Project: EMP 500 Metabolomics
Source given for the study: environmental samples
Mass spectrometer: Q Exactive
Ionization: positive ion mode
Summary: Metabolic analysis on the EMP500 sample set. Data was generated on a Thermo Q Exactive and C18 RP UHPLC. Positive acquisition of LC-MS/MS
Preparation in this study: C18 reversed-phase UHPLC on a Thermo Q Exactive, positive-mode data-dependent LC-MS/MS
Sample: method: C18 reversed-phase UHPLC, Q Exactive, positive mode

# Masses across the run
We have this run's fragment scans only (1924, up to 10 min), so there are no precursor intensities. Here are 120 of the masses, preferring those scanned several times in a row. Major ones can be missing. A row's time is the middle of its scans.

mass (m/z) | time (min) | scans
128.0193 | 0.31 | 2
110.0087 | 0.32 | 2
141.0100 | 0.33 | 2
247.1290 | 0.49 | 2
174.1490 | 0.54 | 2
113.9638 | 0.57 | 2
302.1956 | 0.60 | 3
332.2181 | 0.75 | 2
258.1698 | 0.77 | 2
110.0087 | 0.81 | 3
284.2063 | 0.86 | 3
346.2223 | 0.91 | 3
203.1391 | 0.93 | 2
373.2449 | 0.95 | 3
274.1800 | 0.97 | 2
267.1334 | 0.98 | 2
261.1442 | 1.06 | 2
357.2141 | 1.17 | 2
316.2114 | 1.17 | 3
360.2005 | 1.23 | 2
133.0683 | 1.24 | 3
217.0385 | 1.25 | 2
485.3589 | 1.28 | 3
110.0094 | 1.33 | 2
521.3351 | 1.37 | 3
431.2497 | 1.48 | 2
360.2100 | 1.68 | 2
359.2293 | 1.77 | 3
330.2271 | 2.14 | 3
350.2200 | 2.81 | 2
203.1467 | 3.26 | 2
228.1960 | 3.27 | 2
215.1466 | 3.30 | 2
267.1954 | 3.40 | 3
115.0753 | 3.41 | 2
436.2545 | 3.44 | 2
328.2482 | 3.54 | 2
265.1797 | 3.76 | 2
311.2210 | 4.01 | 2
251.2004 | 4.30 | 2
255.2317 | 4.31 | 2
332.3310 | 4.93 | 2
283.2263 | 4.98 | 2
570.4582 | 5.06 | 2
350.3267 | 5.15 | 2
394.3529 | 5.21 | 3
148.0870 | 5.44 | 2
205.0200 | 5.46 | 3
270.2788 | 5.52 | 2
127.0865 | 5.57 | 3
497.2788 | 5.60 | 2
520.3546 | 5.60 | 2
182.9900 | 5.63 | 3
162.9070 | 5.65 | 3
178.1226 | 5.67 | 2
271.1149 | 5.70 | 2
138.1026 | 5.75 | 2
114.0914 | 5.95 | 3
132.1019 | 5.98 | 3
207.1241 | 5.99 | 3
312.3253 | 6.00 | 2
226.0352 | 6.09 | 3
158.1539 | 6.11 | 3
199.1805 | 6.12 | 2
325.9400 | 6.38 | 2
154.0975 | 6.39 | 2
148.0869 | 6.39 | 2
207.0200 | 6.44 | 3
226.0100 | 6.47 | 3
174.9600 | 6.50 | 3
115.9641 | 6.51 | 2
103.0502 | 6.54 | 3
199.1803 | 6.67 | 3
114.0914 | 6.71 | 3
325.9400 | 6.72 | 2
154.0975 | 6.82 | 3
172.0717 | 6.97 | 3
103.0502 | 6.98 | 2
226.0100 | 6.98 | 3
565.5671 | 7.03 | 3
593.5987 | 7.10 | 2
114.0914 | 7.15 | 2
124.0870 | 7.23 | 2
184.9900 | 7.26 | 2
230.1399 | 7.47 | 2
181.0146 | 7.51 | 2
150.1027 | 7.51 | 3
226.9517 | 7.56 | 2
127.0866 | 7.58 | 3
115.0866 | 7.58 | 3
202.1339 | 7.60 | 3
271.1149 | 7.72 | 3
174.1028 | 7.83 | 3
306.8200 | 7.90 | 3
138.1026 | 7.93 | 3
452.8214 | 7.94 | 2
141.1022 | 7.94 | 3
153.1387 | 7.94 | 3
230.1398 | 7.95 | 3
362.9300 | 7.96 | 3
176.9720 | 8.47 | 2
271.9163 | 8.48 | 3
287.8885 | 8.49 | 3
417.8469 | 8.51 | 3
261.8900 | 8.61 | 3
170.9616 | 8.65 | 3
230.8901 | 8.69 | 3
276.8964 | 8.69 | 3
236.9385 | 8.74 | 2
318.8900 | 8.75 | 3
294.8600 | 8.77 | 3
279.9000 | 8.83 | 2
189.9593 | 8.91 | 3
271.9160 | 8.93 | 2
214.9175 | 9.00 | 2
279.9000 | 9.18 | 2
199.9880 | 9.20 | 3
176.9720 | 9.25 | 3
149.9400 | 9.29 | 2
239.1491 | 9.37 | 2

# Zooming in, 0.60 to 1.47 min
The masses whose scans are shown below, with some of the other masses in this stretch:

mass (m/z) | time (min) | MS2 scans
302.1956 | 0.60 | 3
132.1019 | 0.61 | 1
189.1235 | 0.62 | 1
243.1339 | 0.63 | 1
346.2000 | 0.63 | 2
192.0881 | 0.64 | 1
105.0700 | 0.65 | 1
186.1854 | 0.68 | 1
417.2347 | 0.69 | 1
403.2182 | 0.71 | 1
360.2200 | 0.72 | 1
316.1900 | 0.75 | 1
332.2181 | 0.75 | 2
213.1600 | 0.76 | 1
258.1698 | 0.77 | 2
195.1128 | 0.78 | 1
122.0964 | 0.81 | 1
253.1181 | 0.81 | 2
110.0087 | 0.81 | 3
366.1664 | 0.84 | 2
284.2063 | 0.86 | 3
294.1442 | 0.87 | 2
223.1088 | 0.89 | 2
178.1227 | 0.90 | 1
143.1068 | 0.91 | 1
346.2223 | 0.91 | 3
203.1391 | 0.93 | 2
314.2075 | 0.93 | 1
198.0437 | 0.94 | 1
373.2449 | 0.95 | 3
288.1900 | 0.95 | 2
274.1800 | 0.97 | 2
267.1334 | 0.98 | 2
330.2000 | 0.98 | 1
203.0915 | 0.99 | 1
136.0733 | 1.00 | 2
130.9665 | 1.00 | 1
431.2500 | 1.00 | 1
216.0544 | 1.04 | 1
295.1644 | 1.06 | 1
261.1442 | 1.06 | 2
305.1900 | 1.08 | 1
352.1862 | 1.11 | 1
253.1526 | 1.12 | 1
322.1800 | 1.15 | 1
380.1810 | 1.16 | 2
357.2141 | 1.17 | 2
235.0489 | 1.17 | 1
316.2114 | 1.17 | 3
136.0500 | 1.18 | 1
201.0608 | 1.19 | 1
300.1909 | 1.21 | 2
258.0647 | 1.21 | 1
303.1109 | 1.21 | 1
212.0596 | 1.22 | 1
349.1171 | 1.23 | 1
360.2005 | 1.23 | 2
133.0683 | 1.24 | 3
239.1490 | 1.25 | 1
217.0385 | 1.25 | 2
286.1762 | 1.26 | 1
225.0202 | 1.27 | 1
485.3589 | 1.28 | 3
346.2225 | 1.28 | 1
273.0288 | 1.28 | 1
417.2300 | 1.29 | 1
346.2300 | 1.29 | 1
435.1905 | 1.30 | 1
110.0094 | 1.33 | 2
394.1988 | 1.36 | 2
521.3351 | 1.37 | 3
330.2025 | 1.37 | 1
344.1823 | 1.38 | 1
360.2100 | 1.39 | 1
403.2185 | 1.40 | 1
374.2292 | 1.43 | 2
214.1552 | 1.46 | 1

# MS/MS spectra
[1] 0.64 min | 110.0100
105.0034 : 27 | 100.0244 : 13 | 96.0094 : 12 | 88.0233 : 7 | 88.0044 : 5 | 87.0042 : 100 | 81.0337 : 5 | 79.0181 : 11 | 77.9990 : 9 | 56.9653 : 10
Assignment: Reads as magnesium adduct ion (MgC3H4NO2+).

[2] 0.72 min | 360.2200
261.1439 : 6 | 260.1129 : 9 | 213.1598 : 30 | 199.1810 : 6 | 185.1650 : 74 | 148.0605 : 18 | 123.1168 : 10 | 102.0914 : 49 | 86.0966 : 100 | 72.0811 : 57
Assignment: Fragments with one fitting formula: 123.1168 C9H15+, 86.0966 C5H12N+, 72.0811 C4H10N+. No formula scored well. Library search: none.

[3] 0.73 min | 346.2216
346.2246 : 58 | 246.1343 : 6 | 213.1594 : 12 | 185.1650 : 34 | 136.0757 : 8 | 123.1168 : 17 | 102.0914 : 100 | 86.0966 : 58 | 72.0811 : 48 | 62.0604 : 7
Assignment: Likely formula C17H31NO6 ([M+H]+, ion C17H32NO6+). This scan alone may not settle the call.
Peaks: m/z 62.0604 C2H8NO+; m/z 72.0811 C4H10N+; m/z 86.0966 C5H12N+; m/z 102.0914 C5H12NO+; m/z 123.1168 C9H15+; m/z 136.0757 C8H10NO+; m/z 246.1343 C11H20NO5+ (C6H12O lost); m/z 346.2246 precursor
Possible structures for C17H31NO6 [M+H]+ (probability): COC(=O)CC(OCCN1C(C)(C)CC(O)CC1(C)C)C(=O)OC (0.10); CC1(C)CC(O)CC(C)(C)N1CCOC(=O)CCC(=O)OCCO (in silico) (0.07); CC1(C)CC(O)CC(C)(C)N1CCOCCOC(=O)CCC(=O)O (in silico) (0.04); not listed (0.79)

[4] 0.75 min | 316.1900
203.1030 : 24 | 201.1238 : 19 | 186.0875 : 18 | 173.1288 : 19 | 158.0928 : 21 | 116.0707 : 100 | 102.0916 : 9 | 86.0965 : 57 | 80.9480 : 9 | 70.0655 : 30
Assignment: Ion formula probably C19H26NO3+. This spectrum alone may not be enough to confirm it.
Peaks: m/z 70.0655 C4H8N+; m/z 86.0965 C5H12N+; m/z 102.0916 C5H12NO+; m/z 116.0707 C5H10NO2+
Possible structures for C19H25NO3 [M+H]+ (probability): O=C(C=CC=CCCCCc1ccc(O)c(O)c1)N1CCCC1 (in silico) (0.10); not listed (0.90)

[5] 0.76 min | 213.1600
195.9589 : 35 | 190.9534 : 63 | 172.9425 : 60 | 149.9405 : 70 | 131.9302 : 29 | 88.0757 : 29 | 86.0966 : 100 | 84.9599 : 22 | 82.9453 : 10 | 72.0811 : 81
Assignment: Ion formula C11H21N2O2+; adduct and structure open. Much of the strong signal is not assigned to this ion.

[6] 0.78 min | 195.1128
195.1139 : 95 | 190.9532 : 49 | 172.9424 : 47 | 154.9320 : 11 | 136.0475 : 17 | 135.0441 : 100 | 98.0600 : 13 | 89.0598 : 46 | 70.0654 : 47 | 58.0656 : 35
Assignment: Likely formula C10H14N2O2 ([M+H]+, ion C10H15N2O2+).
Peaks: m/z 58.0656 C3H8N+ (C7H7NO2 lost); m/z 70.0654 C4H8N+ (C6H7NO2 lost); m/z 98.0600 C5H8NO+ (C5H7NO lost); m/z 135.0441 C8H7O2+ (C2H8N2 lost); m/z 195.1139 precursor
Possible structures for C10H14N2O2 [M+H]+ (probability): O=C1C2CCCN2C(=O)C2CCCN12 (0.14); 4-[(2-aminoethylamino)methyl]benzoic acid, NCCNCc1ccc(C(=O)O)cc1 (0.05); not listed (0.81)

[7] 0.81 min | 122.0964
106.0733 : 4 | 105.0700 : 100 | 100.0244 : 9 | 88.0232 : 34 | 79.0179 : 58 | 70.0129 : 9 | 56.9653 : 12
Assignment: Ion formula C8H12N+; adduct and structure open. This ion alone may not settle the call.

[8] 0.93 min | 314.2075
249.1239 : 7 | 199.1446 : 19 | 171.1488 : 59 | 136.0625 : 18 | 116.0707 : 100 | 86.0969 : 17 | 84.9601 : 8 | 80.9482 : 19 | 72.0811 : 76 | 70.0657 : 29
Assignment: [M+H]+ of C15H27N3O4; a weak lead is Val-Val-Pro, CC(C)C(N)C(=O)NC(C(=O)N1CCCC1C(=O)O)C(C)C or something close to it. Likely class: Carboxylic acids and derivatives.
Peaks: m/z 70.0657 C4H8N+; m/z 72.0811 C4H10N+; m/z 86.0969 C5H12N+; m/z 116.0707 C5H10NO2+ (C10H18N2O2 lost); m/z 136.0625 C7H8N2O+•; m/z 171.1488 C9H19N2O+ (C6H9NO3 lost); m/z 199.1446 C10H19N2O2+ (C5H9NO2 lost)

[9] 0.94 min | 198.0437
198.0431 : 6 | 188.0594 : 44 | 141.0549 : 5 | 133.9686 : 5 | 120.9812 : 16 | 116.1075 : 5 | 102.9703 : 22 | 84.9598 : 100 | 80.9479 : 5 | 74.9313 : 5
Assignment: Reads as calcium adduct ion (CaC7H12NO3+).

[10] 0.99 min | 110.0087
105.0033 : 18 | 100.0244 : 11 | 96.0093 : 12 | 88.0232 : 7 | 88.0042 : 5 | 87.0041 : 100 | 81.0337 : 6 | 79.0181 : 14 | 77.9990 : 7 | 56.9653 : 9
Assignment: Reads as magnesium adduct ion (MgC3H4NO2+).

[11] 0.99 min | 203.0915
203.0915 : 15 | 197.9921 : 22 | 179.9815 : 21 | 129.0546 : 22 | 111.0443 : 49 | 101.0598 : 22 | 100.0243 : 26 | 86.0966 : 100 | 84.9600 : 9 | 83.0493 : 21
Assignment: No formula scored well. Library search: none.

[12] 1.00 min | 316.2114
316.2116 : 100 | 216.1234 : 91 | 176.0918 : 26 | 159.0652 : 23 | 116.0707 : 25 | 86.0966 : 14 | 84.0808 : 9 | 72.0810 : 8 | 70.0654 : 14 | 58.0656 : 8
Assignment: [M+H]+ of C16H29NO5; best candidate, uncertain: COC(=O)CCC(=O)OCCN1C(C)(C)CC(O)CC1(C)C.
Peaks: m/z 58.0656 C3H8N+; m/z 70.0654 C4H8N+; m/z 72.0810 C4H10N+; m/z 84.0808 C5H10N+; m/z 86.0966 C5H12N+; m/z 116.0707 C5H10NO2+; m/z 159.0652 C7H11O4+ (C9H19NO lost); m/z 176.0918 C7H14NO4+ (C9H16O lost); m/z 216.1234 C10H18NO4+ (C6H12O lost); m/z 316.2116 precursor
Possible structures for C16H29NO5 [M+H]+ (probability): COC(=O)CCC(=O)OCCN1C(C)(C)CC(O)CC1(C)C (0.61); C=C(CC(=O)OC)OOCCN1C(C)(C)CC(O)CC1(C)C (0.06); COC(=O)CCC(=O)OCCN1C(C)(C)CCC(O)C1(C)C (0.03); not listed (0.30)

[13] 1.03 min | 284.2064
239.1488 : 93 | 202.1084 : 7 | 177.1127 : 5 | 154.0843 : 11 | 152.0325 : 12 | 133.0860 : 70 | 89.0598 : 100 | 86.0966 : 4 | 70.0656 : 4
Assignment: Likely formula C12H26O6 ([M+NH4]+, ion C12H30NO6+). Likely class: Organooxygen compounds.
Peaks: m/z 89.0598 C4H9O2+; m/z 133.0860 C6H13O3+; m/z 239.1488 C10H23O6+ (C2H7N lost)
Possible structures for C12H26O6 [M+NH4]+ (probability): 3,6,9,12,15-Pentaoxaheptadecan-1-ol, CCOCCOCCOCCOCCOCCO (0.54); not listed (0.46)

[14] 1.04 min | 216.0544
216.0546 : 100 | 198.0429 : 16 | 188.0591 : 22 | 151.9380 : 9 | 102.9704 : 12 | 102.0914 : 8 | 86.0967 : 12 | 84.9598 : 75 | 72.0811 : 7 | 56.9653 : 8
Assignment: Reads as calcium adduct ion (CaC7H14NO4+).

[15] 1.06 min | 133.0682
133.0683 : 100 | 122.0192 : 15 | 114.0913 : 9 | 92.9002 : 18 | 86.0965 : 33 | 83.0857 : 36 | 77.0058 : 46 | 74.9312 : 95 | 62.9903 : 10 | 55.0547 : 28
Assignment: Neutral losses: C4H8 to 77.0058. Fragments with one fitting formula: 83.0857 C6H11+, 55.0547 C4H7+. No formula scored well. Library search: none.

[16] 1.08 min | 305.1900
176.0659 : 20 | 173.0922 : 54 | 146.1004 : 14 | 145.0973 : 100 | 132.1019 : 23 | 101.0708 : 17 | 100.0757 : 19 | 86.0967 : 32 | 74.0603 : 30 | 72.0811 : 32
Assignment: Fragments with one fitting formula: 145.0973 C6H13N2O2+, 101.0708 C4H9N2O+, 86.0967 C5H12N+, 74.0603 C3H8NO+, 72.0811 C4H10N+. No formula scored well. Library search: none.

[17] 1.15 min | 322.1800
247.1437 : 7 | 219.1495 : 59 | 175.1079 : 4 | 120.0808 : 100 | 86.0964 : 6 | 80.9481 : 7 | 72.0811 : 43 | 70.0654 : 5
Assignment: Fragments with one fitting formula: 120.0808 C8H10N+, 86.0964 C5H12N+, 72.0811 C4H10N+. Ranked ion formulas (unconfirmed): C13H28N3O4S+ 0.33. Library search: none.

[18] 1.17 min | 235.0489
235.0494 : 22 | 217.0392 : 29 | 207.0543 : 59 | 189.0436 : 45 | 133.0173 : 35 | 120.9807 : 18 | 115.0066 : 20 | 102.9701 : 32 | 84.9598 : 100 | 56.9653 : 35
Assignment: Reads as calcium adduct ion (CaC7H15O6+).

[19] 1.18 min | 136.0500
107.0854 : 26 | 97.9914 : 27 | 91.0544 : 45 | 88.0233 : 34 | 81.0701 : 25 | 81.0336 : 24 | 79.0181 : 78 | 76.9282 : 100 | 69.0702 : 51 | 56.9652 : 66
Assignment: Fragments with one fitting formula: 81.0701 C6H9+, 79.0181 C5H3O+, 69.0702 C5H9+. No formula scored well. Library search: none.

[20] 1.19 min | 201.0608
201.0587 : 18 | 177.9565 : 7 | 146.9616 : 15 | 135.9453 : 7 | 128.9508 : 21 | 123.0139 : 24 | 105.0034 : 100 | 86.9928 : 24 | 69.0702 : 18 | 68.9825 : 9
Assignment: Neutral losses: C6H6 to 123.0139. No formula scored well. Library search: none.

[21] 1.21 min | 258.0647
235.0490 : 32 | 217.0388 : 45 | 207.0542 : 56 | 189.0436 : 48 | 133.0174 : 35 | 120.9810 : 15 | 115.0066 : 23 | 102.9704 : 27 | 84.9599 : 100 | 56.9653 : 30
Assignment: Reads as calcium adduct ion (CaC9H16NO5+).

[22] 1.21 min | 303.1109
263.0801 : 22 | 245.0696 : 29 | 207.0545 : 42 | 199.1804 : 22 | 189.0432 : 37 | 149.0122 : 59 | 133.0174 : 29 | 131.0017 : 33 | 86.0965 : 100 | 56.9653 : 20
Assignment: Fragments with one fitting formula: 86.0965 C5H12N+. No formula scored well. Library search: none.

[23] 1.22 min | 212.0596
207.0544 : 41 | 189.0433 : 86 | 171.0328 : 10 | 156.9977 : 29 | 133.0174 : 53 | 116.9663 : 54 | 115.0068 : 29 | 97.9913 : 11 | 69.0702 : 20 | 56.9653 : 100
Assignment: Reads as calcium adduct ion (CaC8H14NO3+).

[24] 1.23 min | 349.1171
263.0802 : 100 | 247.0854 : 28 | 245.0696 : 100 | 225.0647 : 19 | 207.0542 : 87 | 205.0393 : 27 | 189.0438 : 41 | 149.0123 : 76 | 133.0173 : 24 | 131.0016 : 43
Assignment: Ranked ion formulas (unconfirmed): C12H21N4O6S+ 0.16. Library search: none.

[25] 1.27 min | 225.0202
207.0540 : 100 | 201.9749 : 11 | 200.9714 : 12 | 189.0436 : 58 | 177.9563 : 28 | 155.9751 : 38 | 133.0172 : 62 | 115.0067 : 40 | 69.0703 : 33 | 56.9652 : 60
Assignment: Neutral losses: HCl to 189.0436. No formula scored well. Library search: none.

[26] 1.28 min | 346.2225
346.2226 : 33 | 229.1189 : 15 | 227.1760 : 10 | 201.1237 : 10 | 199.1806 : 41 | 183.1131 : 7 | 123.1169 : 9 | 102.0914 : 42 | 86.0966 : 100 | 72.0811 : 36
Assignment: Ion formula probably C17H32NO6+. This spectrum alone may not be enough to confirm it.
Peaks: m/z 72.0811 C4H10N+; m/z 86.0966 C5H12N+; m/z 102.0914 C5H12NO+; m/z 123.1169 C9H15+; m/z 346.2226 precursor
Possible structures for C17H31NO6 [M+H]+ (probability): CC1(C)CC(O)CC(C)(C)N1CCOC(=O)CCC(=O)OCCO (in silico) (0.07); COC(=O)CC(OCCN1C(C)(C)CC(O)CC1(C)C)C(=O)OC (0.05); not listed (0.88)

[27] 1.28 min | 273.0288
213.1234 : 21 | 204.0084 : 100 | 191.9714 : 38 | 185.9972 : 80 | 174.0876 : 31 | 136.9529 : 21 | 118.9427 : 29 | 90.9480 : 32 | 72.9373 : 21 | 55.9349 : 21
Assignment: Ranked ion formulas (unconfirmed): C8H9N4O5S+ 0.10. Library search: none.

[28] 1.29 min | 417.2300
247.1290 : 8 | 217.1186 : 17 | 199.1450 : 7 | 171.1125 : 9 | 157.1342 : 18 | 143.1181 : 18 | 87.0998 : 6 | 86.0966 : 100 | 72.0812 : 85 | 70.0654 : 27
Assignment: Fragments with one fitting formula: 157.1342 C8H17N2O+, 86.0966 C5H12N+, 72.0812 C4H10N+, 70.0654 C4H8N+. No formula scored well. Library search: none.

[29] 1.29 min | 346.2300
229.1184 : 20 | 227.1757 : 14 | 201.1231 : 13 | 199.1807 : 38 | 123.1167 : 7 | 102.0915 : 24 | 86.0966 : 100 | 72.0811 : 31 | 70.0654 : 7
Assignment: Fragments with one fitting formula: 123.1167 C9H15+, 86.0966 C5H12N+, 72.0811 C4H10N+, 70.0654 C4H8N+. No formula scored well. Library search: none.

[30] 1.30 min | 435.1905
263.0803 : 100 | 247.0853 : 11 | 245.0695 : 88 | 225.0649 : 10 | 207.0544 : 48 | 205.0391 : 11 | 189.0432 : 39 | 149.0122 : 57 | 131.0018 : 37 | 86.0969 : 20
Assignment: Fragments with one fitting formula: 86.0969 C5H12N+. No formula scored well. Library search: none.

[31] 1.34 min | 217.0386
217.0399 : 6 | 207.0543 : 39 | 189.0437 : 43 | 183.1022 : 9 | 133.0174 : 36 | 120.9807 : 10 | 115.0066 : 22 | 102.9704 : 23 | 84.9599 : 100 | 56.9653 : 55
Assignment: Neutral losses: CO to 189.0437. No formula scored well. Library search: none.

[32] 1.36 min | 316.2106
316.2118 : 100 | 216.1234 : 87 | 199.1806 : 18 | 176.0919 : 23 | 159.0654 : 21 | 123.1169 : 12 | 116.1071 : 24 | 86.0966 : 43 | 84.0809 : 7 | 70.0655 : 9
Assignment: [M+H]+ of C16H29NO5; best candidate, uncertain: COC(=O)CCC(=O)OCCN1C(C)(C)CC(O)CC1(C)C.
Peaks: m/z 70.0655 C4H8N+; m/z 84.0809 C5H10N+; m/z 86.0966 C5H12N+; m/z 116.1071 C6H14NO+; m/z 123.1169 C9H15+ (C7H15NO5 lost); m/z 159.0654 C7H11O4+ (C9H19NO lost); m/z 176.0919 C7H14NO4+ (C9H16O lost); m/z 216.1234 C10H18NO4+ (C6H12O lost); m/z 316.2118 precursor
Possible structures for C16H29NO5 [M+H]+ (probability): COC(=O)CCC(=O)OCCN1C(C)(C)CC(O)CC1(C)C (0.55); C=C(CC(=O)OC)OOCCN1C(C)(C)CC(O)CC1(C)C (0.04); not listed (0.41)

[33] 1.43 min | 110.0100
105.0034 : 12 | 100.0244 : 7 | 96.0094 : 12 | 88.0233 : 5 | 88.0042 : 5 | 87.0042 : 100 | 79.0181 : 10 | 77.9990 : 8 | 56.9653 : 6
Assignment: Reads as magnesium adduct ion (MgC3H4NO2+).

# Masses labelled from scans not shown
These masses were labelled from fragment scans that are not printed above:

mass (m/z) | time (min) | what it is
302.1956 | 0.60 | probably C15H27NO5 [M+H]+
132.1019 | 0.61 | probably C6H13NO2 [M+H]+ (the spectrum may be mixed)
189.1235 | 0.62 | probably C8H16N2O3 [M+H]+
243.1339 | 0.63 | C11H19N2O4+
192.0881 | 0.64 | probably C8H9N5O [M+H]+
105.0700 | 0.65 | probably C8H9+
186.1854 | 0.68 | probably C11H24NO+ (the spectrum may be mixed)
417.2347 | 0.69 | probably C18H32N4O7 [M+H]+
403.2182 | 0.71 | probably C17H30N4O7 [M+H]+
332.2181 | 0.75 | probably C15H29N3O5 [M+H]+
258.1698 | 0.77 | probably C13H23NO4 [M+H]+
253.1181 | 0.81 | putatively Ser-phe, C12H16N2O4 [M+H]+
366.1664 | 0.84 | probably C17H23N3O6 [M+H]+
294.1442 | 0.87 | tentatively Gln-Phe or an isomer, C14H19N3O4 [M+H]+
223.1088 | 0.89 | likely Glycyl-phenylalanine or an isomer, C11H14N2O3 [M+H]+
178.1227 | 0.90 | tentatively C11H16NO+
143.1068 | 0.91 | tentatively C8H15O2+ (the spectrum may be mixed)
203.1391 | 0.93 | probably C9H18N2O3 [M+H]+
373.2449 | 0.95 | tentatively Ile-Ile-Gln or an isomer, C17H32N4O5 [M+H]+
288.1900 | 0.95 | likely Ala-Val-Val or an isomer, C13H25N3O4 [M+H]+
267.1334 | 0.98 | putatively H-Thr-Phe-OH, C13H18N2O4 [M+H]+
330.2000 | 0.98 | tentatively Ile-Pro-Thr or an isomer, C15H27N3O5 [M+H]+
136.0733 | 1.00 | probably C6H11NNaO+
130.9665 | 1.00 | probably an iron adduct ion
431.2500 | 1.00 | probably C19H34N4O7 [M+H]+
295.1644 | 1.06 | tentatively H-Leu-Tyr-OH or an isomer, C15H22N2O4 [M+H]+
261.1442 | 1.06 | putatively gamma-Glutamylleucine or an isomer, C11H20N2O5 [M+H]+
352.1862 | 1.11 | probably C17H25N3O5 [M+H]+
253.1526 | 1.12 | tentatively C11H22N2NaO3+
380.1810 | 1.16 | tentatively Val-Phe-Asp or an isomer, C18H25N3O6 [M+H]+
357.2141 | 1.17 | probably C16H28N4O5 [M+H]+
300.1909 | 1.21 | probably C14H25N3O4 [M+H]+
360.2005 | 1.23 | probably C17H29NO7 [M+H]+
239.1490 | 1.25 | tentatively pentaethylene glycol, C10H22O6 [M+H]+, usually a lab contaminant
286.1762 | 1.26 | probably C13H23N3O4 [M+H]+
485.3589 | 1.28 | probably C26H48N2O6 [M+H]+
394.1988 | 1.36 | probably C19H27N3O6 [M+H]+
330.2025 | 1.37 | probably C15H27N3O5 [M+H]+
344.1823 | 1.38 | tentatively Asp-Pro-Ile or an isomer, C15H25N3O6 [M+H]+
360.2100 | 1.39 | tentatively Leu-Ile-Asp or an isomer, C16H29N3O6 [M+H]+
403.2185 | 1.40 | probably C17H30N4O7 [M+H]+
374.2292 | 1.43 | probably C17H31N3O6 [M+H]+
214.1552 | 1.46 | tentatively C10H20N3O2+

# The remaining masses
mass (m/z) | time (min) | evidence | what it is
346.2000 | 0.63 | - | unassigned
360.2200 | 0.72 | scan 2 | unassigned
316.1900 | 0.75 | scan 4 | tentatively C19H26NO3+
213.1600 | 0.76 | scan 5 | probably C11H21N2O2+ (the spectrum may be mixed)
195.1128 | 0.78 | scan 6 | probably C10H14N2O2 [M+H]+
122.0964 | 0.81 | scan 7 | probably C8H12N+
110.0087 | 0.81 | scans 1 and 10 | probably a magnesium adduct ion
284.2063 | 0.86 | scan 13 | probably C12H26O6 [M+NH4]+
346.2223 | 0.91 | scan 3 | probably C17H31NO6 [M+H]+
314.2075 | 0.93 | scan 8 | tentatively Val-Val-Pro or an isomer, C15H27N3O4 [M+H]+
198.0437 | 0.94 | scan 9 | probably a calcium adduct ion
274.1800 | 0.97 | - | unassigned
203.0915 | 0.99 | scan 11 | unassigned
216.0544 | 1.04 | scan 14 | probably a calcium adduct ion
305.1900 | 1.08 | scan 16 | unassigned
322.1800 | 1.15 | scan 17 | unassigned
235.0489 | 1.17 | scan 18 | probably a calcium adduct ion
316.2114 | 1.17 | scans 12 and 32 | tentatively COC(=O)CCC(=O)OCCN1C(C)(C)CC(O)CC1(C)C, C16H29NO5 [M+H]+, usually a lab contaminant
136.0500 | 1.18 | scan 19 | unassigned
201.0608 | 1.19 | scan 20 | unassigned
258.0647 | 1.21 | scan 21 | probably a calcium adduct ion
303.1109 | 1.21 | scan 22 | unassigned
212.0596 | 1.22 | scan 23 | probably a calcium adduct ion
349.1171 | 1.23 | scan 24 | unassigned
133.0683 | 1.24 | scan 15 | unassigned
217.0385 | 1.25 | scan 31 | unassigned
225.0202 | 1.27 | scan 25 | unassigned
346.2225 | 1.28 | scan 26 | tentatively C17H32NO6+
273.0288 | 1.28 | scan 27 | unassigned
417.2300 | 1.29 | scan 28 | unassigned
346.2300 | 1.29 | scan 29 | unassigned
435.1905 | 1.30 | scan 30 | unassigned
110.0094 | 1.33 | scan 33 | probably a magnesium adduct ion
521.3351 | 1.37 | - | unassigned